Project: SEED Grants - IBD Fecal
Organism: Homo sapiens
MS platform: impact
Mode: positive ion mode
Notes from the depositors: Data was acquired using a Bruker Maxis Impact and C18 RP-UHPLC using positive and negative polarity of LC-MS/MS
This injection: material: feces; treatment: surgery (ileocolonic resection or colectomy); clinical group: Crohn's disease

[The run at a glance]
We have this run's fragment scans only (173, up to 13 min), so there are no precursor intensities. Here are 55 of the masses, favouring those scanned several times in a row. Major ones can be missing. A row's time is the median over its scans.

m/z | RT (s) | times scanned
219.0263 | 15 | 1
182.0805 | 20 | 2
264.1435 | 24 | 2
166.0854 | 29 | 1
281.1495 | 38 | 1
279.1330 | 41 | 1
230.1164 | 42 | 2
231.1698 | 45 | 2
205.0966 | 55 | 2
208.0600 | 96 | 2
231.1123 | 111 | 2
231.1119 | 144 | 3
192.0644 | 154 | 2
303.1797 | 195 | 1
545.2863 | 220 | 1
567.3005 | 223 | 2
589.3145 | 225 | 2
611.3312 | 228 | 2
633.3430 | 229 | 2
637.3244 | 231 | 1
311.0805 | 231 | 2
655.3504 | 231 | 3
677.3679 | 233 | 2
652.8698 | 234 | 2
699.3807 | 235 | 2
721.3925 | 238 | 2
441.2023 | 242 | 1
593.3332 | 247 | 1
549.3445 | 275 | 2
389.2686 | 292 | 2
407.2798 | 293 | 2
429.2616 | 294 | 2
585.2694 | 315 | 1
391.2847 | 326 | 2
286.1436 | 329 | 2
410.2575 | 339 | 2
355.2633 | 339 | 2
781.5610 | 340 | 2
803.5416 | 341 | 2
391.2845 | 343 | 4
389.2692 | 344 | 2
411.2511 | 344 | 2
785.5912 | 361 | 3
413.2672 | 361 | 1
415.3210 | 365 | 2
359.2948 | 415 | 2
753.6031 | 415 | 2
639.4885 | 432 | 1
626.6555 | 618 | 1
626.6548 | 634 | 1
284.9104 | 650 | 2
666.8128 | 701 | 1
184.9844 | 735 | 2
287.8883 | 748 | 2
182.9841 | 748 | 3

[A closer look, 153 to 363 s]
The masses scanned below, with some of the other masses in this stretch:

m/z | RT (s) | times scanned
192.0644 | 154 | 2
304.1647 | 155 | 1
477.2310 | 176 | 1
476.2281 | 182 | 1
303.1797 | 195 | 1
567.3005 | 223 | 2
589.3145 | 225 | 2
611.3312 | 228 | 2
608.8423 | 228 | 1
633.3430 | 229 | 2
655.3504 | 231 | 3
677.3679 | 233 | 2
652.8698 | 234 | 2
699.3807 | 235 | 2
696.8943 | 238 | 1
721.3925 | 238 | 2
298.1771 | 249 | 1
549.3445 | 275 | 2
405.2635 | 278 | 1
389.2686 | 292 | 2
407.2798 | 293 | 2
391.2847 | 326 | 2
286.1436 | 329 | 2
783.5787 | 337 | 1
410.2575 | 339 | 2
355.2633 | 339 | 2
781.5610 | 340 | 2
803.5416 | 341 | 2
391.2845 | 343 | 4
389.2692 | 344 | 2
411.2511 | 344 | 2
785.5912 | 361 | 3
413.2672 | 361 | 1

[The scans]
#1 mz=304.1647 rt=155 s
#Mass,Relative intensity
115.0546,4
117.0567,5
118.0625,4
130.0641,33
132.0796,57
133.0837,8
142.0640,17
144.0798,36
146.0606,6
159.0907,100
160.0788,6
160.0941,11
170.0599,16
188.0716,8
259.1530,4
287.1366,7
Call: Likely tryptophylvaline, CC(C)C(NC(=O)C(N)Cc1c[nH]c2ccccc12)C(=O)O or a close isomer (C16H21N3O3, [M+H]+).
Peak formulas, by exact mass: 287.1366 = C16H19N2O3+ (NH3 lost) | 170.0599 = C11H8NO+ (C5H14N2O2 lost) | 159.0907 = C10H11N2+ (C6H11NO3 lost) | 144.0798 = C10H10N+ (C6H12N2O3 lost) | 142.0640 = C10H8N+ (C6H14N2O3 lost) | 132.0796 = C9H10N+ (C7H12N2O3 lost) | 130.0641 = C9H8N+ (C7H14N2O3 lost) | 115.0546 = C9H7+ (C7H15N3O3 lost)

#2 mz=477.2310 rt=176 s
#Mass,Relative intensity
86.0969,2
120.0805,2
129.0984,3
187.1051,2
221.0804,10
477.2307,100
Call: Fragments with one fitting formula: 120.0805 C8H10N+, 86.0969 C5H12N+. Formula: undetermined. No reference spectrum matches.

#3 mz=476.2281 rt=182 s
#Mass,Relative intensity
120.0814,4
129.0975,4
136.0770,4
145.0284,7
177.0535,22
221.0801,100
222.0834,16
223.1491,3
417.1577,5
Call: Tentative composition C25H34NO8+.
Peak formulas, by exact mass: 221.0801 = C12H13O4+ | 177.0535 = C10H9O3+ | 145.0284 = C9H5O2+

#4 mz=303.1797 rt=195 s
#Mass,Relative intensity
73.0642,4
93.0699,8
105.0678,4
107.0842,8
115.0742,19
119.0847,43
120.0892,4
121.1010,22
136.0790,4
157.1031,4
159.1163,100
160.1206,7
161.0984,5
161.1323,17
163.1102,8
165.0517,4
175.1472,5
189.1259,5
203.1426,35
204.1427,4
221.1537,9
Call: Tentative composition C15H27O6+.
Peak formulas, by exact mass: 221.1537 = C14H21O2+ | 203.1426 = C14H19O+ | 189.1259 = C13H17O+ | 175.1472 = C13H19+ | 163.1102 = C11H15O+ | 161.1323 = C12H17+ | 159.1163 = C12H15+ | 121.1010 = C9H13+ (C6H14O6 lost) | 119.0847 = C9H11+ | 115.0742 = C6H11O2+ (C9H16O4 lost) | 107.0842 = C8H11+ (C7H16O6 lost) | 93.0699 = C7H9+

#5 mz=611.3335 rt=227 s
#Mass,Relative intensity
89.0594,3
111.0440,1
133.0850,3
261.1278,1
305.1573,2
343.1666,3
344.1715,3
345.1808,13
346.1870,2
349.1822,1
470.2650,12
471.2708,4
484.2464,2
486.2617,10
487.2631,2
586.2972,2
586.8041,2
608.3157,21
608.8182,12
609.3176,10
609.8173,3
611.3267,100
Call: Fragments with one fitting formula: 111.0440 C6H7O2+, 89.0594 C4H9O2+. Formula: undetermined. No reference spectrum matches.

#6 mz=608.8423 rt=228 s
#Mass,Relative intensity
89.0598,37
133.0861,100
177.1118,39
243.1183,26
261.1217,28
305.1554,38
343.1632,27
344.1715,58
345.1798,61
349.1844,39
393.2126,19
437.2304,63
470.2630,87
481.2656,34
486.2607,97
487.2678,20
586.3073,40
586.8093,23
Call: Fragments with one fitting formula: 133.0861 C6H13O3+, 89.0598 C4H9O2+. Formula: undetermined. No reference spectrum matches.

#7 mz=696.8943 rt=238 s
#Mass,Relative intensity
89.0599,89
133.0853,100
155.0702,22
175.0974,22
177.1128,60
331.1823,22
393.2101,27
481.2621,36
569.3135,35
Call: Fragments with one fitting formula: 155.0702 C8H11O3+, 89.0599 C4H9O2+. Formula: undetermined. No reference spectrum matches.

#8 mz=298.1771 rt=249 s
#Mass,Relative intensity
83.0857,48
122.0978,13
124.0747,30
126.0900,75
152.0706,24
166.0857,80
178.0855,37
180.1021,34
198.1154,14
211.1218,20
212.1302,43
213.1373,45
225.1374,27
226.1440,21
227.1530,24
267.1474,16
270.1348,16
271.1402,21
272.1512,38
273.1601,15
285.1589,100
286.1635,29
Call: Fragments with one fitting formula: 152.0706 C8H10NO2+, 83.0857 C6H11+. Formula: undetermined. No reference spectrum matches.

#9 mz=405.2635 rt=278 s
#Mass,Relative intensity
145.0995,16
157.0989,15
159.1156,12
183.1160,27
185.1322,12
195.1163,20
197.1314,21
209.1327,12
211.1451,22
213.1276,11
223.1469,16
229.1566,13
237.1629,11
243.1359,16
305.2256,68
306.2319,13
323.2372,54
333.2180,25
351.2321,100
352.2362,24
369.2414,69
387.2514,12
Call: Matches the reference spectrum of 3a-7,12-diketo-cholanic-acid. Formula C24H36O5, ion [M+H]+, structure CC(CCC(=O)O)C1CCC2C3C(=O)CC4CC(O)CCC4(C)C3CC(=O)C12C.
Peak formulas, by exact mass: 387.2514 = C24H35O4+ (H2O lost) | 369.2414 = C24H33O3+ (2 H2O lost) | 351.2321 = C24H31O2+ (3 H2O lost) | 333.2180 = C24H29O+ | 323.2372 = C23H31O+ | 305.2256 = C23H29+ | 243.1359 = C16H19O2+ (C8H18O3 lost) | 229.1566 = C16H21O+ (C8H16O4 lost) | 213.1276 = C15H17O+ (C9H20O4 lost) | 209.1327 = C16H17+ | 197.1314 = C15H17+ | 195.1163 = C15H15+ | 185.1322 = C14H17+ | 183.1160 = C14H15+ | 159.1156 = C12H15+ | 145.0995 = C11H13+

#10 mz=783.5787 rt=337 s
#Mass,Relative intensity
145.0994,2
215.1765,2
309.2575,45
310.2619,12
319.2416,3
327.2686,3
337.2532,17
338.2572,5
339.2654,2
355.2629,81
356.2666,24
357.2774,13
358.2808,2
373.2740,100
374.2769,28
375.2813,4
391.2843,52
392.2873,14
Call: [M+H]+ of C48H78O8; a weak lead is CC(CCC(=O)O)C1CCC2C3C(O)CC4CC(OC(=O)CCC(C)C5CCC6C7C(O)CC8CC(O)CCC8(C)C7CC(O)C56C)CCC4(C)C3CCC12C or something close to it. This scan alone may not settle the call.
Peak formulas, by exact mass: 391.2843 = C24H39O4+ | 373.2740 = C24H37O3+ | 357.2774 = C24H37O2+ | 355.2629 = C24H35O2+ | 337.2532 = C24H33O+ | 309.2575 = C23H33+
Possible structures for C48H78O8 [M+H]+ (probability): CC(CCC(=O)O)C1CCC2C3C(O)CC4CC(OC(=O)CCC(C)C5CCC6C7C(O)CC8CC(O)CCC8(C)C7CC(O)C56C)CCC4(C)C3CCC12C: 27% | CC(CCC(=O)OC1CCC2(C)C(C1)CC(O)C1C2CC(O)C2(C)C(C(C)CCC(=O)O)CCC12)C1CCC2C3CCC4CC(O)CCC4(C)C3CC(O)C12C: 7% | CC(CCC(=O)OC1CCC2(C)C(C1)CC(O)C1C2CC(O)C2(C)C(C(C)CCC(=O)O)CCC12)C1CCC2C3C(O)CC4CC(O)CCC4(C)C3CCC12C: 5% | none of these: 61%

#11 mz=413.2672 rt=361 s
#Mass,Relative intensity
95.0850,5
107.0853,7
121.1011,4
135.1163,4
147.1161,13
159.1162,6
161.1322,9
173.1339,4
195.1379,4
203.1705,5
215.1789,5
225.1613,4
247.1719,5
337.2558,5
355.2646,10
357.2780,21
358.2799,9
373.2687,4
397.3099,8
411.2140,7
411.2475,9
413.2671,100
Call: Likely formula C24H38O4 ([M+Na]+, ion C24H38NaO4+).
Peak formulas, by exact mass: 413.2671 = C24H38NaO4+ precursor | 215.1789 = C16H23+ (C8H15NaO4 lost) | 195.1379 = C12H19O2+ | 161.1322 = C12H17+ | 159.1162 = C12H15+ | 147.1161 = C11H15+ | 135.1163 = C10H15+ | 121.1011 = C9H13+ | 107.0853 = C8H11+ | 95.0850 = C7H11+
Possible structures for C24H38O4 [M+Na]+ (probability): 12-Ketolithocholic acid, CC(CCC(=O)O)C1CCC2C3CCC4CC(O)CCC4(C)C3CC(=O)C12C: 20% | 3beta,6beta-Dihydroxychol-4-en-24-oic Acid, CC(CCC(=O)O)C1CCC2C3CC(O)C4=CC(O)CCC4(C)C3CCC12C: 4% | Apocholic acid, CC(CCC(=O)O)C1CCC2=C3CCC4CC(O)CCC4(C)C3CC(O)C21C: 3% | none of these: 73%

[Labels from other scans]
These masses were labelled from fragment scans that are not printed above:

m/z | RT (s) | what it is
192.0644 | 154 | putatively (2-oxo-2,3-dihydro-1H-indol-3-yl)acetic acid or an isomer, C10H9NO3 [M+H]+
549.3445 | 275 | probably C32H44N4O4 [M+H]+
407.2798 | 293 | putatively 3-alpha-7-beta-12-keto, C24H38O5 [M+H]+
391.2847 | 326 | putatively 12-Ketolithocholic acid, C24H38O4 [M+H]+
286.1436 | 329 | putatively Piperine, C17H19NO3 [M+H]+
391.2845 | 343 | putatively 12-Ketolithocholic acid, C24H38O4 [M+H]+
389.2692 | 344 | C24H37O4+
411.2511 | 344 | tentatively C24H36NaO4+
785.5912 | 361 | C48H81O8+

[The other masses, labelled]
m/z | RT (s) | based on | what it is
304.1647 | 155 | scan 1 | likely tryptophylvaline or an isomer, C16H21N3O3 [M+H]+
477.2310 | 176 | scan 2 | no label
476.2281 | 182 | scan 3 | tentatively C25H34NO8+
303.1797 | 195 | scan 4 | tentatively C15H27O6+
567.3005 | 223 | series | likely a PEG-type polymer or detergent, one of a series with steps of C2H4O
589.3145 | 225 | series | likely a PEG-type polymer or detergent, one of a series with steps of C2H4O
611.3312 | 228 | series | likely a PEG-type polymer or detergent, one of a series with steps of C2H4O
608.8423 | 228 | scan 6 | no label
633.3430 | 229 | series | likely a PEG-type polymer or detergent, one of a series with steps of C2H4O
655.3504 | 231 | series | likely a PEG-type polymer or detergent, one of a series with steps of C2H4O
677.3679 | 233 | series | likely a PEG-type polymer or detergent, one of a series with steps of C2H4O
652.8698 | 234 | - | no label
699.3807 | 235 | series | likely a PEG-type polymer or detergent, one of a series with steps of C2H4O
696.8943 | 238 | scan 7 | no label
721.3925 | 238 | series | likely a PEG-type polymer or detergent, one of a series with steps of C2H4O
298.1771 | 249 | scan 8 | no label
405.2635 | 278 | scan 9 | putatively 3a-7,12-diketo-cholanic-acid, C24H36O5 [M+H]+
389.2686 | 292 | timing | probably [M+H-H2O]+ of the molecule that gives 407.2798 (putatively 3-alpha-7-beta-12-keto)
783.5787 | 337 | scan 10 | tentatively CC(CCC(=O)O)C1CCC2C3C(O)CC4CC(OC(=O)CCC(C)C5CCC6C7C(O)CC8CC(O)CCC8(C)C7CC(O)C56C)CCC4(C)C3CCC12C or an isomer, C48H78O8 [M+H]+
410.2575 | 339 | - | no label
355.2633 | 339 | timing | probably [M+H-2H2O]+ of the molecule that gives 391.2845 (putatively 12-Ketolithocholic acid)
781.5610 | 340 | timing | probably [2M+H]+ of the molecule that gives 391.2845 (putatively 12-Ketolithocholic acid)
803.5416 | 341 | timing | probably [2M+Na]+ of the molecule that gives 391.2845 (putatively 12-Ketolithocholic acid)
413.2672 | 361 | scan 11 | probably C24H38O4 [M+Na]+

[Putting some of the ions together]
- At 293 s, 2 masses probably come from one molecule, putatively 3-alpha-7-beta-12-keto (C24H38O5): 407.2798 [M+H]+ and 389.2686 [M+H-H2O]+.
- At 343 s, 4 masses probably come from one molecule, putatively 12-Ketolithocholic acid (C24H38O4): 391.2845 [M+H]+, 355.2633 [M+H-2H2O]+, 781.5610 [2M+H]+ and 803.5416 [2M+Na]+.